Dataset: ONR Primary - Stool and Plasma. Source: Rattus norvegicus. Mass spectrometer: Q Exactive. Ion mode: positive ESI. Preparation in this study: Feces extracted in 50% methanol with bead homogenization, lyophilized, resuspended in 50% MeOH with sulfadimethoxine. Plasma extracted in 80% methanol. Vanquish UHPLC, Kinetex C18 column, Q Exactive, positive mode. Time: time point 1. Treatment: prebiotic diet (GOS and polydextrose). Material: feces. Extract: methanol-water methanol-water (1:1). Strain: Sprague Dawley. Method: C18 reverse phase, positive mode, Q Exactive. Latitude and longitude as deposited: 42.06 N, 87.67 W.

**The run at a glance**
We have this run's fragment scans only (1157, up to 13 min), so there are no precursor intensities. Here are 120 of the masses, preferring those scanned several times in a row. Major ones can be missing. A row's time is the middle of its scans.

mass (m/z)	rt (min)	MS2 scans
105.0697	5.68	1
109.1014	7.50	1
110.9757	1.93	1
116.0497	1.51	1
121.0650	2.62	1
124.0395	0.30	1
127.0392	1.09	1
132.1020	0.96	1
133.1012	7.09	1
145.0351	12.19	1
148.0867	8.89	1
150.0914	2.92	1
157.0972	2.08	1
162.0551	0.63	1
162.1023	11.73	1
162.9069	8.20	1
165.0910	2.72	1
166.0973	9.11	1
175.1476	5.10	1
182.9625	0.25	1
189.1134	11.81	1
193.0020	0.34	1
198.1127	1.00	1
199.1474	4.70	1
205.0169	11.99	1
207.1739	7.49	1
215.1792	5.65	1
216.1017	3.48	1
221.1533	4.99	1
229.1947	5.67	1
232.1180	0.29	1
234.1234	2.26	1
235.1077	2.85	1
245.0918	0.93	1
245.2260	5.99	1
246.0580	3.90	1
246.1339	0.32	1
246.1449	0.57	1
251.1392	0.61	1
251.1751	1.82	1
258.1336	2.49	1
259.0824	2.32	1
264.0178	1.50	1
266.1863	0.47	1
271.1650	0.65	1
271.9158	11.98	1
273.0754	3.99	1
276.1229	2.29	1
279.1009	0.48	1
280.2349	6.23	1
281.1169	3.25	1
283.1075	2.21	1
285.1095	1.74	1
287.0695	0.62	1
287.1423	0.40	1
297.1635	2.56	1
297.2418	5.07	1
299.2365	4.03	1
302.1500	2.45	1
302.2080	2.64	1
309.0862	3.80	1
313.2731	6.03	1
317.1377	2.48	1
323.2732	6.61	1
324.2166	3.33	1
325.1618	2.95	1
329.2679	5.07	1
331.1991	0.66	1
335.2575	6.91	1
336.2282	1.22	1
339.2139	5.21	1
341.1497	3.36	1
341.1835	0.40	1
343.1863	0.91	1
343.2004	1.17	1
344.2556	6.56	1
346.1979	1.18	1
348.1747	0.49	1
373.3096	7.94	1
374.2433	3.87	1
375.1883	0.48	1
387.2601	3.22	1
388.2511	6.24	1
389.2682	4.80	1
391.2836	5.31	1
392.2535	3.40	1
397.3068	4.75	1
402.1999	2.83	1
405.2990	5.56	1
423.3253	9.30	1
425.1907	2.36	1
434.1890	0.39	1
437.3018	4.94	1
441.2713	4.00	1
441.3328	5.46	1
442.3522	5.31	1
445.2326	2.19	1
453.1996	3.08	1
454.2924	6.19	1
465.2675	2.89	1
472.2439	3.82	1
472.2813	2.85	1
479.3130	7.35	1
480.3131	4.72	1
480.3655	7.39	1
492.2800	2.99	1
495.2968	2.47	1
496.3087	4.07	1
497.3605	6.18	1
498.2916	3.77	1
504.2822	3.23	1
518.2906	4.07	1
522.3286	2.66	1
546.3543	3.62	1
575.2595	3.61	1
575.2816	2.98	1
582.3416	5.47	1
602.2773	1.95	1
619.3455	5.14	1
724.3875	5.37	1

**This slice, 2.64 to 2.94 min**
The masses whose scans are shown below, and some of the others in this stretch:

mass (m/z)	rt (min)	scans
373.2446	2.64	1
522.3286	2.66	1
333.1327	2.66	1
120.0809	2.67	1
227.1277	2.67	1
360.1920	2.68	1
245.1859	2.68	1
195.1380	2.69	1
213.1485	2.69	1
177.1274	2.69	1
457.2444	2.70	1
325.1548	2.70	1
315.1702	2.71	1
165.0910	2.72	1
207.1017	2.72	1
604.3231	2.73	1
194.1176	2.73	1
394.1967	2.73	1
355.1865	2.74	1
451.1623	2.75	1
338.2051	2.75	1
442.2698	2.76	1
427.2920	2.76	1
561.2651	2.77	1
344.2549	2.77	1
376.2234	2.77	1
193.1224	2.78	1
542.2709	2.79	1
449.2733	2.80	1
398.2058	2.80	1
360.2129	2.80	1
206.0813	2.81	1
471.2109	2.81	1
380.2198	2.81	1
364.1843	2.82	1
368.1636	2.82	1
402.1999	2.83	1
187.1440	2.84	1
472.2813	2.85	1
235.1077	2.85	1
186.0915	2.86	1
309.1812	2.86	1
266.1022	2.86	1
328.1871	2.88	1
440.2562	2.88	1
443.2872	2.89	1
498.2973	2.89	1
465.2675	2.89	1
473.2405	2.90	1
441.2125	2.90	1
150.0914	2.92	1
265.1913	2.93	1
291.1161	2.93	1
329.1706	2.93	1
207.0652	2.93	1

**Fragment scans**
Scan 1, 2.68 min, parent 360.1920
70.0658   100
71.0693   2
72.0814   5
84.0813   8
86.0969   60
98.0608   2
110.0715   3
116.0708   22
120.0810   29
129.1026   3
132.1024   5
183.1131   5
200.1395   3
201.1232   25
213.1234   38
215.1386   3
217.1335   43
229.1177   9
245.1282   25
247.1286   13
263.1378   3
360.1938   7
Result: [M+H]+ of C19H25N3O4; probably Phe-Pro-Pro, NC(Cc1ccccc1)C(=O)N1CCCC1C(=O)N1CCCC1C(=O)O or a near isomer. Class: Polypeptides.
Peak formulas, by exact mass:
  70.0658: C4H8N+
  72.0814: C4H10N+
  84.0813: C5H10N+
  86.0969: C5H12N+
  116.0708: C5H10NO2+
  120.0810: C8H10N+
  132.1024: C6H14NO2+
  183.1131: C9H15N2O2+ (loss of C10H11NO2)
  201.1232: C9H17N2O3+ (loss of C10H9NO)
  213.1234: C10H17N2O3+ (loss of C9H9NO)
  217.1335: C13H17N2O+ (loss of C6H9NO3)
  229.1177: C10H17N2O4+ (loss of C9H9N)
  245.1282: C14H17N2O2+ (loss of C5H9NO2)
  360.1938: C19H26N3O4+ (precursor)

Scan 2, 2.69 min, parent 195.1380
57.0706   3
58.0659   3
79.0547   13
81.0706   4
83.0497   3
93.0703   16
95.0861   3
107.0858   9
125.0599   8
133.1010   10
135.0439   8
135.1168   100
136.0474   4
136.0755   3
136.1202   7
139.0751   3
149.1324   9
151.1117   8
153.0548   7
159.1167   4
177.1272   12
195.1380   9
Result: Ion formula C12H19O2+; adduct and structure open.
Peak formulas, by exact mass:
  79.0547: C6H7+ (loss of C6H12O2)
  93.0703: C7H9+ (loss of C5H10O2)
  107.0858: C8H11+ (loss of C4H8O2)
  125.0599: C7H9O2+ (loss of C5H10)
  133.1010: C10H13+ (loss of C2H6O2)
  135.1168: C10H15+ (loss of C2H4O2)
  149.1324: C11H17+ (loss of CH2O2)
  151.1117: C10H15O+ (loss of C2H4O)
  159.1167: C12H15+ (loss of 2 H2O)
  177.1272: C12H17O+ (loss of H2O)
  195.1380: C12H19O2+ (precursor)

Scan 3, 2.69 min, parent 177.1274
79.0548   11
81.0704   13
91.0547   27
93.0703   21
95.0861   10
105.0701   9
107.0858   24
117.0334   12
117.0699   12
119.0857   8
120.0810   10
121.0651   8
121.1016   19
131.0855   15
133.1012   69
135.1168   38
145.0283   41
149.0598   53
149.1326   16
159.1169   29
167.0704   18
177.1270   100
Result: Losses from the precursor: H2O to 159.1169, CO to 149.1326, C2H2O to 135.1168, C2H6O to 131.0855. By mass alone: 159.1169 C12H15+, 149.1326 C11H17+, 135.1168 C10H15+, 133.1012 C10H13+, 131.0855 C10H11+, 121.1016 C9H13+, 121.0651 C8H9O+, 120.0810 C8H10N+, 119.0857 C9H11+, 117.0699 C9H9+, 107.0858 C8H11+, 105.0701 C8H9+, 95.0861 C7H11+, 93.0703 C7H9+, 91.0547 C7H7+, 81.0704 C6H9+, 79.0548 C6H7+. Formula: undetermined. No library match.

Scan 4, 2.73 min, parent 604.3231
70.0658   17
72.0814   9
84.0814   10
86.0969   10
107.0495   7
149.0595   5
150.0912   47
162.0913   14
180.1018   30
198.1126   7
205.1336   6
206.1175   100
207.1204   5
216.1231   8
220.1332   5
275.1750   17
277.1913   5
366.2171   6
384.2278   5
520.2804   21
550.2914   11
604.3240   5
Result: Tentative composition C31H46N3O9+.
Peak formulas, by exact mass:
  70.0658: C4H8N+
  72.0814: C4H10N+
  84.0814: C5H10N+
  86.0969: C5H12N+
  107.0495: C7H7O+
  149.0595: C9H9O2+
  150.0912: C9H12NO+
  162.0913: C10H12NO+
  180.1018: C10H14NO2+
  198.1126: C10H16NO3+
  205.1336: C12H17N2O+
  206.1175: C12H16NO2+
  216.1231: C10H18NO4+
  220.1332: C13H18NO2+
  275.1750: C16H23N2O2+
  277.1913: C16H25N2O2+
  366.2171: C22H28N3O2+
  384.2278: C22H30N3O3+
  520.2804: C30H38N3O5+
  550.2914: C31H40N3O6+ (loss of 3 H2O)
  604.3240: C31H46N3O9+ (precursor)
Structure candidates for C31H45N3O9 [M+H]+, most likely first:
  O=C(CCc1ccc(O)cc1)NCCCN(CCCCNCC(=O)C(O)C(O)C(O)CO)C(=O)CCc1ccc(O)cc1 (in silico), p=0.14
  something else, p=0.86

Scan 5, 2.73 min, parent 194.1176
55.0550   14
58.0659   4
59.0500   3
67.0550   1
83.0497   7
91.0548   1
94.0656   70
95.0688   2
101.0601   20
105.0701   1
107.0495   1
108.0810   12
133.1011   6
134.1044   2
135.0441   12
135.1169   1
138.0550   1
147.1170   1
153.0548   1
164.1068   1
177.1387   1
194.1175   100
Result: Ion formula C11H16NO2+; adduct and structure open.
Peak formulas, by exact mass:
  55.0550: C4H7+ (loss of C7H9NO2)
  58.0659: C3H8N+ (loss of C8H8O2)
  83.0497: C5H7O+ (loss of C6H9NO)
  94.0656: C6H8N+ (loss of C5H8O2)
  101.0601: C5H9O2+ (loss of C6H7N)
  108.0810: C7H10N+ (loss of C4H6O2)
  133.1011: C10H13+ (loss of CH3NO2)
  135.0441: C8H7O2+ (loss of C3H9N)
  194.1175: C11H16NO2+ (precursor)

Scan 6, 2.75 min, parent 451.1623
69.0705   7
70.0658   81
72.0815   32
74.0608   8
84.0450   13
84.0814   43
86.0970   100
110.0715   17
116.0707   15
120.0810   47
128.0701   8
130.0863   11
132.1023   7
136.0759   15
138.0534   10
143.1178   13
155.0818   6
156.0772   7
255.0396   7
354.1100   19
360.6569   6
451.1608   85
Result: By mass alone: 156.0772 C6H10N3O2+, 155.0818 C7H11N2O2+, 136.0759 C8H10NO+, 132.1023 C6H14NO2+, 120.0810 C8H10N+, 116.0707 C5H10NO2+, 110.0715 C5H8N3+, 86.0970 C5H12N+, 84.0814 C5H10N+, 84.0450 C4H6NO+, 74.0608 C3H8NO+, 72.0815 C4H10N+, 70.0658 C4H8N+, 69.0705 C5H9+. Formula: undetermined. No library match.

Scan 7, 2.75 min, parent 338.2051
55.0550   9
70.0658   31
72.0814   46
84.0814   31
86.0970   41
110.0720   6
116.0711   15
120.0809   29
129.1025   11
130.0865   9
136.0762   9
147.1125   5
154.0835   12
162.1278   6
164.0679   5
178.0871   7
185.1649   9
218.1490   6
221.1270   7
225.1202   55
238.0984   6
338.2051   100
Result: Ion C15H29N3NaO4+, likely [M+Na]+ of C15H29N3O4; structure open.
Peak formulas, by exact mass:
  55.0550: C4H7+
  70.0658: C4H8N+
  72.0814: C4H10N+
  84.0814: C5H10N+
  86.0970: C5H12N+
  110.0720: C5H8N3+
  116.0711: C5H10NO2+
  120.0809: C8H10N+
  129.1025: C6H13N2O+
  130.0865: C6H12NO2+
  136.0762: C8H10NO+
  147.1125: C6H15N2O2+ (loss of C9H14NNaO2)
  162.1278: C11H16N+
  164.0679: C7H11NNaO2+ (loss of C8H18N2O2)
  178.0871: C10H12NO2+
  185.1649: C10H21N2O+ (loss of C5H8NNaO3)
  221.1270: C10H18N2NaO2+ (loss of C5H11NO2)
  338.2051: C15H29N3NaO4+ (precursor)

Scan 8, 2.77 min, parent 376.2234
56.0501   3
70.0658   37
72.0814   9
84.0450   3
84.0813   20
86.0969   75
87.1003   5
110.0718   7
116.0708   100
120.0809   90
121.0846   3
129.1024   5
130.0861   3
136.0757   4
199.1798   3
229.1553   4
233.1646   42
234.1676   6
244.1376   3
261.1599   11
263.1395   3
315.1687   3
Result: [M+H]+ of C20H29N3O4; a weak lead is Leu-Phe-Pro, CC(C)CC(N)C(=O)NC(Cc1ccccc1)C(=O)N1CCCC1C(=O)O or something close to it.
Peak formulas, by exact mass:
  70.0658: C4H8N+
  72.0814: C4H10N+
  84.0813: C5H10N+
  86.0969: C5H12N+
  110.0718: C5H8N3+
  116.0708: C5H10NO2+
  120.0809: C8H10N+
  129.1024: C6H13N2O+
  136.0757: C8H10NO+
  229.1553: C11H21N2O3+ (loss of C9H9NO)
  233.1646: C14H21N2O+ (loss of C6H9NO3)
  261.1599: C15H21N2O2+ (loss of C5H9NO2)
Structure candidates for C20H29N3O4 [M+H]+, most likely first:
  Leu-Phe-Pro, CC(C)CC(N)C(=O)NC(Cc1ccccc1)C(=O)N1CCCC1C(=O)O, p=0.25
  Ile-Phe-Pro, CCC(C)C(N)C(=O)NC(Cc1ccccc1)C(=O)N1CCCC1C(=O)O, p=0.09
  Phe-Leu-Pro, CC(C)CC(NC(=O)C(N)Cc1ccccc1)C(=O)N1CCCC1C(=O)O, p=0.04
  Phe-Ile-Pro, CCC(C)C(NC(=O)C(N)Cc1ccccc1)C(=O)N1CCCC1C(=O)O, p=0.04
  something else, p=0.58

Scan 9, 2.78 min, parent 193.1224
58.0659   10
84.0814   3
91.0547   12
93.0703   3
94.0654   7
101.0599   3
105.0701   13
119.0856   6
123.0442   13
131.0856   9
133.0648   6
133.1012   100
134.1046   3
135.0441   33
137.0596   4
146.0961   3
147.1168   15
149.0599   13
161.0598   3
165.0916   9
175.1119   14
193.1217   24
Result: Ion formula C12H17O2+; adduct and structure open.
Peak formulas, by exact mass:
  91.0547: C7H7+ (loss of C5H10O2)
  105.0701: C8H9+ (loss of C4H8O2)
  119.0856: C9H11+ (loss of C3H6O2)
  123.0442: C7H7O2+ (loss of C5H10)
  131.0856: C10H11+ (loss of C2H6O2)
  133.0648: C9H9O+ (loss of C3H8O)
  133.1012: C10H13+ (loss of C2H4O2)
  135.0441: C8H7O2+ (loss of C4H10)
  147.1168: C11H15+ (loss of CH2O2)
  149.0599: C9H9O2+ (loss of C3H8)
  165.0916: C10H13O2+ (loss of C2H4)
  175.1119: C12H15O+ (loss of H2O)
  193.1217: C12H17O2+ (precursor)
Structure candidates for C12H16O2 [M+H]+, most likely first:
  CC(=O)OC1CC2CC1C1CC=CC21, p=0.17
  C=C(C)C1C=CC2(C)OC(=O)CC2C1, p=0.06
  something else, p=0.77

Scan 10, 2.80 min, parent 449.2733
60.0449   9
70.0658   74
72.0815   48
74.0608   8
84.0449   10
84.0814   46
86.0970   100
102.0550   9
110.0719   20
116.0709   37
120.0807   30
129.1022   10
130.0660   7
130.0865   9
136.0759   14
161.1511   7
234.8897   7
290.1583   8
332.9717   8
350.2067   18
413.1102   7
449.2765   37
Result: Ion C21H38N4NaO5+, likely [M+Na]+ of C21H38N4O5; structure open. This scan alone may not settle the call.
Peak formulas, by exact mass:
  60.0449: C2H6NO+
  70.0658: C4H8N+
  72.0815: C4H10N+
  74.0608: C3H8NO+
  84.0449: C4H6NO+
  84.0814: C5H10N+
  86.0970: C5H12N+
  102.0550: C4H8NO2+
  110.0719: C5H8N3+
  116.0709: C5H10NO2+
  120.0807: C8H10N+
  129.1022: C6H13N2O+
  130.0660: C9H8N+
  130.0865: C6H12NO2+
  136.0759: C8H10NO+
  449.2765: C21H38N4NaO5+ (precursor)

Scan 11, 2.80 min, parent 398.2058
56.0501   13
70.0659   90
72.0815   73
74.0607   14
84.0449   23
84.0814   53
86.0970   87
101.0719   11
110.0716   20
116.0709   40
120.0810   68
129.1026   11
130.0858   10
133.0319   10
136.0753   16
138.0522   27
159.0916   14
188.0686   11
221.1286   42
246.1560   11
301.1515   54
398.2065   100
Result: Comes out with scan 8, and together they fit one molecule, C20H29N3O4, as [M+H]+ there and [M+Na]+ here. From this scan alone: By mass alone: 159.0916 C10H11N2+, 129.1026 C6H13N2O+, 120.0810 C8H10N+, 116.0709 C5H10NO2+, 110.0716 C5H8N3+, 101.0719 C4H9N2O+, 86.0970 C5H12N+, 84.0814 C5H10N+, 84.0449 C4H6NO+, 74.0607 C3H8NO+, 72.0815 C4H10N+, 70.0659 C4H8N+, 56.0501 C3H6N+. Formula: undetermined. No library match.

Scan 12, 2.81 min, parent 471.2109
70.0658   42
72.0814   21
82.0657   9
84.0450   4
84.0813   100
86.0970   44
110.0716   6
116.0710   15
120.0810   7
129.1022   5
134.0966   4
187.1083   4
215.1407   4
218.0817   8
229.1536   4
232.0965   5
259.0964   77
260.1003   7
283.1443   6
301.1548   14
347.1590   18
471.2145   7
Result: By mass alone: 120.0810 C8H10N+, 116.0710 C5H10NO2+, 110.0716 C5H8N3+, 86.0970 C5H12N+, 84.0813 C5H10N+, 82.0657 C5H8N+, 72.0814 C4H10N+, 70.0658 C4H8N+. Formula: undetermined. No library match.

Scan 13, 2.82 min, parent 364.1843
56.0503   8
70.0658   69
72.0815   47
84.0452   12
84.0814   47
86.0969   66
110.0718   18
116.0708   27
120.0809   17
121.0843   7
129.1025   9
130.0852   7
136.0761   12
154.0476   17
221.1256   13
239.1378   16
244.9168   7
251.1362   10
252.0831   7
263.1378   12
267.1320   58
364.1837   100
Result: By mass alone: 136.0761 C8H10NO+, 129.1025 C6H13N2O+, 120.0809 C8H10N+, 116.0708 C5H10NO2+, 86.0969 C5H12N+, 84.0814 C5H10N+, 84.0452 C4H6NO+, 72.0815 C4H10N+, 70.0658 C4H8N+, 56.0503 C3H6N+. Formula: undetermined. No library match.

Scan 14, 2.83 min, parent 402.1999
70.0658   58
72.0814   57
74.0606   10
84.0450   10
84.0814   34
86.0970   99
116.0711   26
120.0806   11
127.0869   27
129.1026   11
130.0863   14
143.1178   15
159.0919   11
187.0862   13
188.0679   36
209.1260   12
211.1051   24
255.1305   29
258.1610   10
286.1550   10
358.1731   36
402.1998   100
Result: Ion C19H29N3NaO5+, likely [M+Na]+ of C19H29N3O5; structure open. This scan alone may not settle the call.
Peak formulas, by exact mass:
  70.0658: C4H8N+
  72.0814: C4H10N+
  74.0606: C3H8NO+
  84.0450: C4H6NO+
  84.0814: C5H10N+
  86.0970: C5H12N+
  116.0711: C5H10NO2+
  120.0806: C8H10N+
  127.0869: C6H11N2O+
  129.1026: C6H13N2O+
  130.0863: C6H12NO2+
  143.1178: C7H15N2O+
  159.0919: C10H11N2+
  187.0862: C11H11N2O+
  209.1260: C9H18N2NaO2+ (loss of C10H11NO3)
  211.1051: C8H16N2NaO3+ (loss of C11H13NO2)
  258.1610: C15H20N3O+ (loss of C4H9NaO4)
  286.1550: C16H20N3O2+
  358.1731: C17H25N3NaO4+ (loss of C2H4O)
  402.1998: C19H29N3NaO5+ (precursor)
Structure candidates for C19H29N3O5 [M+Na]+, most likely first:
  Thr-Ile-Phe, CCC(C)C(NC(=O)C(N)C(C)O)C(=O)NC(Cc1ccccc1)C(=O)O, p=0.10
  something else, p=0.90

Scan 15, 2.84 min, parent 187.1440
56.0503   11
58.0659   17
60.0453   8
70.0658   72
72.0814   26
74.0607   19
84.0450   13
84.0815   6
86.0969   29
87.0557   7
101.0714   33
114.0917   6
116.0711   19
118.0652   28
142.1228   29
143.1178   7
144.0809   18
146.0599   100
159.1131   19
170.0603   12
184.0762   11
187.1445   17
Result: Ion formula C9H19N2O2+; adduct and structure open.
Peak formulas, by exact mass:
  56.0503: C3H6N+ (loss of C6H13NO2)
  58.0659: C3H8N+ (loss of C6H11NO2)
  60.0453: C2H6NO+ (loss of C7H13NO)
  70.0658: C4H8N+ (loss of C5H11NO2)
  72.0814: C4H10N+ (loss of C5H9NO2)
  74.0607: C3H8NO+ (loss of C6H11NO)
  84.0450: C4H6NO+ (loss of C5H13NO)
  84.0815: C5H10N+ (loss of C4H9NO2)
  86.0969: C5H12N+ (loss of C4H7NO2)
  87.0557: C3H7N2O+ (loss of C6H12O)
  101.0714: C4H9N2O+ (loss of C5H10O)
  114.0917: C6H12NO+ (loss of C3H7NO)
  116.0711: C5H10NO2+ (loss of C4H9N)
  142.1228: C8H16NO+ (loss of CH3NO)
  143.1178: C7H15N2O+ (loss of C2H4O)
  159.1131: C7H15N2O2+ (loss of C2H4)
  187.1445: C9H19N2O2+ (precursor)

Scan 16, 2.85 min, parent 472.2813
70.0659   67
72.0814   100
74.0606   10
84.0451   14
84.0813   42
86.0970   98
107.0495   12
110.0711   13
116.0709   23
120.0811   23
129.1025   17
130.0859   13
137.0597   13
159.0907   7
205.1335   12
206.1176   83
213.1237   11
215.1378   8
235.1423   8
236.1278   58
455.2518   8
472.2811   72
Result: Ion C26H38N3O5+, likely [M+H]+ of C26H37N3O5; structure open. Class: Phenols. This scan alone may not settle the call.
Peak formulas, by exact mass:
  70.0659: C4H8N+
  72.0814: C4H10N+
  74.0606: C3H8NO+
  84.0451: C4H6NO+
  84.0813: C5H10N+
  86.0970: C5H12N+
  107.0495: C7H7O+
  110.0711: C5H8N3+
  116.0709: C5H10NO2+
  120.0811: C8H10N+
  129.1025: C6H13N2O+
  130.0859: C6H12NO2+
  137.0597: C8H9O2+
  205.1335: C12H17N2O+
  206.1176: C12H16NO2+
  213.1237: C10H17N2O3+
  236.1278: C13H18NO3+
  472.2811: C26H38N3O5+ (precursor)
Structure candidates for C26H37N3O5 [M+H]+, most likely first:
  COc1cc(CCC(=O)NCCCN(CCCCN)C(=O)CCc2ccc(O)cc2)ccc1O (in silico), p=0.10
  COc1cc(CCC(=O)N(CCCCN)CCCNC(=O)CCc2ccc(O)cc2)ccc1O (in silico), p=0.04
  something else, p=0.86

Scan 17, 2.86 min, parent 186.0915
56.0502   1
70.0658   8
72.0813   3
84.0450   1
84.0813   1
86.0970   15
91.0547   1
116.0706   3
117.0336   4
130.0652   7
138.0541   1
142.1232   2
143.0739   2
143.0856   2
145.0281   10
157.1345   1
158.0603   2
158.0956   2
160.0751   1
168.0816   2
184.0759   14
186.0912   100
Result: Losses from the precursor: H2O to 168.0816, C2H4 to 158.0603, HNCO to 143.0856. By mass alone: 143.0856 C11H11+, 130.0652 C9H8N+, 91.0547 C7H7+, 84.0450 C4H6NO+, 70.0658 C4H8N+, 56.0502 C3H6N+. Formula: undetermined. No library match.

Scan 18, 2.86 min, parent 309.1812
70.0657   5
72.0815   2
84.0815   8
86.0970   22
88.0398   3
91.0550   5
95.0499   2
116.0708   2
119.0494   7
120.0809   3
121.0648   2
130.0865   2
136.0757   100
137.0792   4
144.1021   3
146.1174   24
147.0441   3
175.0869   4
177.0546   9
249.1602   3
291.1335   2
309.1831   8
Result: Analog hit: H-Tyr-Leu-OH | CC(C)CC(NC(=O)C(N)Cc1ccc(O)cc1)C(=O)O | [M+H]+ | delta +14.0157 | +CH2. (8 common, 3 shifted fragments) Likely C16H24N2O4, observed as [M+H]+. Suggests one more CH2 (methylated form or homolog). The scaffold is a hypothesis.
Peak formulas, by exact mass:
  70.0657: C4H8N+
  72.0815: C4H10N+
  84.0815: C5H10N+
  86.0970: C5H12N+
  91.0550: C7H7+
  119.0494: C8H7O+ (loss of C8H18N2O3)
  120.0809: C8H10N+ (loss of C8H15NO4)
  121.0648: C8H9O+ (loss of C8H16N2O3)
  130.0865: C6H12NO2+ (loss of C10H13NO2)
  136.0757: C8H10NO+ (loss of C8H15NO3)
  144.1021: C7H14NO2+ (loss of C9H11NO2)
  146.1174: C7H16NO2+ (loss of C9H9NO2)
  249.1602: C14H21N2O2+ (loss of C2H4O2)
  309.1831: C16H25N2O4+ (precursor)

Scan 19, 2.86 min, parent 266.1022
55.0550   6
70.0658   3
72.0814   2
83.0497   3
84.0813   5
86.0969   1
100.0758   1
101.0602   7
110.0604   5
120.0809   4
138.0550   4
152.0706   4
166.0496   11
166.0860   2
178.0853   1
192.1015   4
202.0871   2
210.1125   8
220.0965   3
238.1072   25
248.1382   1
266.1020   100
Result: Ion formula C13H16NO5+; adduct and structure open.
Peak formulas, by exact mass:
  55.0550: C4H7+
  70.0658: C4H8N+ (loss of C9H8O5)
  72.0814: C4H10N+ (loss of C9H6O5)
  83.0497: C5H7O+ (loss of C8H9NO4)
  84.0813: C5H10N+ (loss of C8H6O5)
  86.0969: C5H12N+ (loss of C8H4O5)
  100.0758: C5H10NO+ (loss of C8H6O4)
  101.0602: C5H9O2+ (loss of C8H7NO3)
  110.0604: C6H8NO+ (loss of C7H8O4)
  120.0809: C8H10N+ (loss of C5H6O5)
  138.0550: C7H8NO2+ (loss of C6H8O3)
  152.0706: C8H10NO2+ (loss of C5H6O3)
  166.0496: C8H8NO3+ (loss of C5H8O2)
  166.0860: C9H12NO2+ (loss of C4H4O3)
  192.1015: C11H14NO2+ (loss of C2H2O3)
  202.0871: C12H12NO2+ (loss of CH2O2 + H2O)
  210.1125: C11H16NO3+ (loss of C2O2)
  220.0965: C12H14NO3+ (loss of CH2O2)
  238.1072: C12H16NO4+ (loss of CO)
  266.1020: C13H16NO5+ (precursor)

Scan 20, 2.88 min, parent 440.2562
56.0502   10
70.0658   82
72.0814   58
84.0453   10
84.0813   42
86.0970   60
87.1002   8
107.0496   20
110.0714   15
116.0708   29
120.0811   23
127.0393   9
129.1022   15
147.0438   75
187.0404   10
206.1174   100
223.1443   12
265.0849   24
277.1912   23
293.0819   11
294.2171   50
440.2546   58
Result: Ion C25H34N3O4+, likely [M+H]+ of C25H33N3O4; structure open.
Peak formulas, by exact mass:
  56.0502: C3H6N+
  70.0658: C4H8N+
  72.0814: C4H10N+
  84.0453: C4H6NO+
  84.0813: C5H10N+
  86.0970: C5H12N+
  107.0496: C7H7O+
  110.0714: C5H8N3+
  116.0708: C5H10NO2+
  120.0811: C8H10N+
  127.0393: C6H7O3+
  129.1022: C6H13N2O+
  147.0438: C9H7O2+
  206.1174: C12H16NO2+
  223.1443: C12H19N2O2+
  265.0849: C15H11N3O2+•
  277.1912: C16H25N2O2+ (loss of C9H9NO2)
  294.2171: C16H28N3O2+ (loss of C9H6O2)
  440.2546: C25H34N3O4+ (precursor)
Structure candidates for C25H33N3O4 [M+H]+, most likely first:
  O=C(C=Cc1ccc(O)cc1)NCCCCNCCCNC(=O)CCc1ccc(O)cc1 (in silico), p=0.06
  NCCCCN(CCCNC(=O)CCc1ccc(O)cc1)C(=O)C=Cc1ccc(O)cc1 (in silico), p=0.04
  something else, p=0.90

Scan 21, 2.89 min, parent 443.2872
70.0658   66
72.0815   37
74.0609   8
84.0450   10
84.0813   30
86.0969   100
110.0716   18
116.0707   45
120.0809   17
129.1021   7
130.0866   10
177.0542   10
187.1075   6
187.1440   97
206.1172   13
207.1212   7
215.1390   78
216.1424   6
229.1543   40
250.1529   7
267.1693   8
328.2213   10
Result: Ion C21H39N4O6+, likely [M+H]+ of C21H38N4O6; structure open.
Peak formulas, by exact mass:
  70.0658: C4H8N+
  72.0815: C4H10N+
  74.0609: C3H8NO+
  84.0450: C4H6NO+
  84.0813: C5H10N+
  86.0969: C5H12N+
  110.0716: C5H8N3+
  116.0707: C5H10NO2+
  120.0809: C8H10N+
  129.1021: C6H13N2O+
  130.0866: C6H12NO2+
  177.0542: C10H9O3+
  187.1075: C8H15N2O3+
  187.1440: C9H19N2O2+
  206.1172: C12H16NO2+
  215.1390: C10H19N2O3+
  229.1543: C11H21N2O3+
Structure candidates for C21H38N4O6 [M+H]+, most likely first:
  CCC(C)C(NC(=O)C(N)C(C)O)C(=O)NC(C(=O)N1CCCC1C(=O)O)C(C)CC (in silico), p=0.07
  CCC(C)C(NC(=O)C(N)C(C)O)C(=O)NC(CC(C)C)C(=O)N1CCCC1C(=O)O (in silico), p=0.04
  something else, p=0.89

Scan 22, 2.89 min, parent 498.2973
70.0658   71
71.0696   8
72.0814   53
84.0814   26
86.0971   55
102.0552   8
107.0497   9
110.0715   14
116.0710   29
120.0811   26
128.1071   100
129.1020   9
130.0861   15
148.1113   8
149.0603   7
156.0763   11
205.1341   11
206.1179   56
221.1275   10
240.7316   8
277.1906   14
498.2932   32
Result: By mass alone: 156.0763 C6H10N3O2+, 128.1071 C7H14NO+, 120.0811 C8H10N+, 116.0710 C5H10NO2+, 110.0715 C5H8N3+, 107.0497 C7H7O+, 102.0552 C4H8NO2+, 86.0971 C5H12N+, 84.0814 C5H10N+, 72.0814 C4H10N+, 70.0658 C4H8N+. Formula: undetermined. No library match.

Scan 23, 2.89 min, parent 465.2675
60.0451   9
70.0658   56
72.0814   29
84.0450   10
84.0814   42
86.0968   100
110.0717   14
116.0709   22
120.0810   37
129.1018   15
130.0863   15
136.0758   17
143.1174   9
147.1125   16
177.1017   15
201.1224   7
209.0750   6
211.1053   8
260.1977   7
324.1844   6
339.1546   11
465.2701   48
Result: Elutes with scan 21, and the two masses fit one molecule, C21H38N4O6, as [M+H]+ there and [M+Na]+ here. That would make the ion C21H38N4NaO6+.
Peak formulas, by exact mass:
  60.0451: C2H6NO+
  70.0658: C4H8N+
  72.0814: C4H10N+
  84.0450: C4H6NO+
  84.0814: C5H10N+
  86.0968: C5H12N+
  110.0717: C5H8N3+
  116.0709: C5H10NO2+
  120.0810: C8H10N+
  129.1018: C6H13N2O+
  130.0863: C6H12NO2+
  136.0758: C8H10NO+
  143.1174: C7H15N2O+
  147.1125: C6H15N2O2+
  177.1017: C10H13N2O+
  211.1053: C8H16N2NaO3+
  465.2701: C21H38N4NaO6+ (precursor)

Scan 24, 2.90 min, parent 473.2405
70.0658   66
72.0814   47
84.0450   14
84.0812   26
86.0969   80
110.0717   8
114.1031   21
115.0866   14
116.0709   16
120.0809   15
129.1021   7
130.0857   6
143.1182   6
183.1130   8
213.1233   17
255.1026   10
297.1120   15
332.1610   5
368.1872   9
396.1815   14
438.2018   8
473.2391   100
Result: By mass alone: 143.1182 C7H15N2O+, 120.0809 C8H10N+, 116.0709 C5H10NO2+, 115.0866 C5H11N2O+, 86.0969 C5H12N+, 84.0812 C5H10N+, 84.0450 C4H6NO+, 72.0814 C4H10N+, 70.0658 C4H8N+. Formula: undetermined. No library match.

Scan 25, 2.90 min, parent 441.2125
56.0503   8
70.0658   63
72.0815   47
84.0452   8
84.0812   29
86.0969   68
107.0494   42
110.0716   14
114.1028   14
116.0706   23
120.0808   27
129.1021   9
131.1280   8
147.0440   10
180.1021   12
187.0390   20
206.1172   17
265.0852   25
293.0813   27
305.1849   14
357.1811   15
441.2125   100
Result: Tentative composition C23H29N4O5+.
Peak formulas, by exact mass:
  56.0503: C3H6N+
  70.0658: C4H8N+
  72.0815: C4H10N+
  84.0452: C4H6NO+
  84.0812: C5H10N+
  86.0969: C5H12N+
  107.0494: C7H7O+
  110.0716: C5H8N3+
  114.1028: C5H12N3+
  116.0706: C5H10NO2+
  120.0808: C8H10N+
  129.1021: C6H13N2O+
  147.0440: C9H7O2+
  180.1021: C10H14NO2+
  187.0390: C11H7O3+
  206.1172: C12H16NO2+
  293.0813: C18H13O4+ (loss of C5H16N4O)
  357.1811: C20H25N2O4+ (loss of C3H4N2O)
  441.2125: C23H29N4O5+ (precursor)

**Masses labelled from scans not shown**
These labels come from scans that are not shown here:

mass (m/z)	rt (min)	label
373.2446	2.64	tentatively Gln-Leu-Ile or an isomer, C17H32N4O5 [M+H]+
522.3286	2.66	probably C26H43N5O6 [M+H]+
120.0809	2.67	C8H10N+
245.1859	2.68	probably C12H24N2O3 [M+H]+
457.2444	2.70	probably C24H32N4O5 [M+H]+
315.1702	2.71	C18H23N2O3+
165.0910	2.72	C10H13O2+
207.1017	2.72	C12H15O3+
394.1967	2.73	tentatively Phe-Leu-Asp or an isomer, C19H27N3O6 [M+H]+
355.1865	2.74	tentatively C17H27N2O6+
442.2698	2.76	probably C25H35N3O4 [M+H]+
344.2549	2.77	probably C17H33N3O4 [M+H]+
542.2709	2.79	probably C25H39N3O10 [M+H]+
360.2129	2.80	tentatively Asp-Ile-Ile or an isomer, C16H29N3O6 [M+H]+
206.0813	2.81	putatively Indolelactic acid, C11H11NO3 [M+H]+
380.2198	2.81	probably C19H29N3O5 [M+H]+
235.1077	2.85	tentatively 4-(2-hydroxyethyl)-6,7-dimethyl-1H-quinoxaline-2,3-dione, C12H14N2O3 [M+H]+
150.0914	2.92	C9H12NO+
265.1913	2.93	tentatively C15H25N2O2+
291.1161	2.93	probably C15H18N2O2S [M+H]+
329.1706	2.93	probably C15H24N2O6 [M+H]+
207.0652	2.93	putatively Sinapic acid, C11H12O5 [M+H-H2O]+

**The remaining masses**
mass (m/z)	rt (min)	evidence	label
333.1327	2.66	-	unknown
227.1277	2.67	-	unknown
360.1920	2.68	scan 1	likely Phe-Pro-Pro or an isomer, C19H25N3O4 [M+H]+
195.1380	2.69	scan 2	C12H19O2+
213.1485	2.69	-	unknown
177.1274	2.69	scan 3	unknown
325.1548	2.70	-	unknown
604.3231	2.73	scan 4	tentatively C31H46N3O9+
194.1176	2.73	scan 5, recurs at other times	C11H16NO2+ (perhaps background, or a peak's tail)
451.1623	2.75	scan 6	unknown
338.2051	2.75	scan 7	probably C15H29N3O4 [M+Na]+
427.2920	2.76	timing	probably [M+H]+ of the molecule that gives 449.2733 (C21H38N4O5)
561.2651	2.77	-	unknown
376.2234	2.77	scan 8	tentatively Leu-Phe-Pro or an isomer, C20H29N3O4 [M+H]+
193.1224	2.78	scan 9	C12H17O2+
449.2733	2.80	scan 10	probably C21H38N4O5 [M+Na]+
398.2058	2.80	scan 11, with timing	probably [M+Na]+ of the molecule that gives 376.2234 (tentatively Leu-Phe-Pro or an isomer)
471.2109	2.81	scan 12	unknown
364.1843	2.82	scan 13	unknown
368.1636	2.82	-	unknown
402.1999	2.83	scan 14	probably C19H29N3O5 [M+Na]+
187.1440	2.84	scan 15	C9H19N2O2+
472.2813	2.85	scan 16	probably C26H37N3O5 [M+H]+
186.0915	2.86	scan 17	unknown
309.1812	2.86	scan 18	probably C16H24N2O4 [M+H]+
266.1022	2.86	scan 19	C13H16NO5+
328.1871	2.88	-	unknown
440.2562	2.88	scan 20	probably C25H33N3O4 [M+H]+
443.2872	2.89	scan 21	probably C21H38N4O6 [M+H]+
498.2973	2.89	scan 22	unknown
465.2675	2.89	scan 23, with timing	probably [M+Na]+ of the molecule that gives 443.2872 (C21H38N4O6)
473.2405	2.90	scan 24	unknown
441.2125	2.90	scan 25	tentatively C23H29N4O5+

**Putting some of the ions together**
- At 2.77 min, 2 masses probably come from one molecule, tentatively Leu-Phe-Pro or an isomer (C20H29N3O4): 376.2234 [M+H]+ and 398.2058 [M+Na]+.
- At 2.80 min, 2 masses probably come from one molecule, C21H38N4O5: 449.2733 [M+Na]+ and 427.2920 [M+H]+.
- At 2.89 min, 2 masses probably come from one molecule, C21H38N4O6: 443.2872 [M+H]+ and 465.2675 [M+Na]+.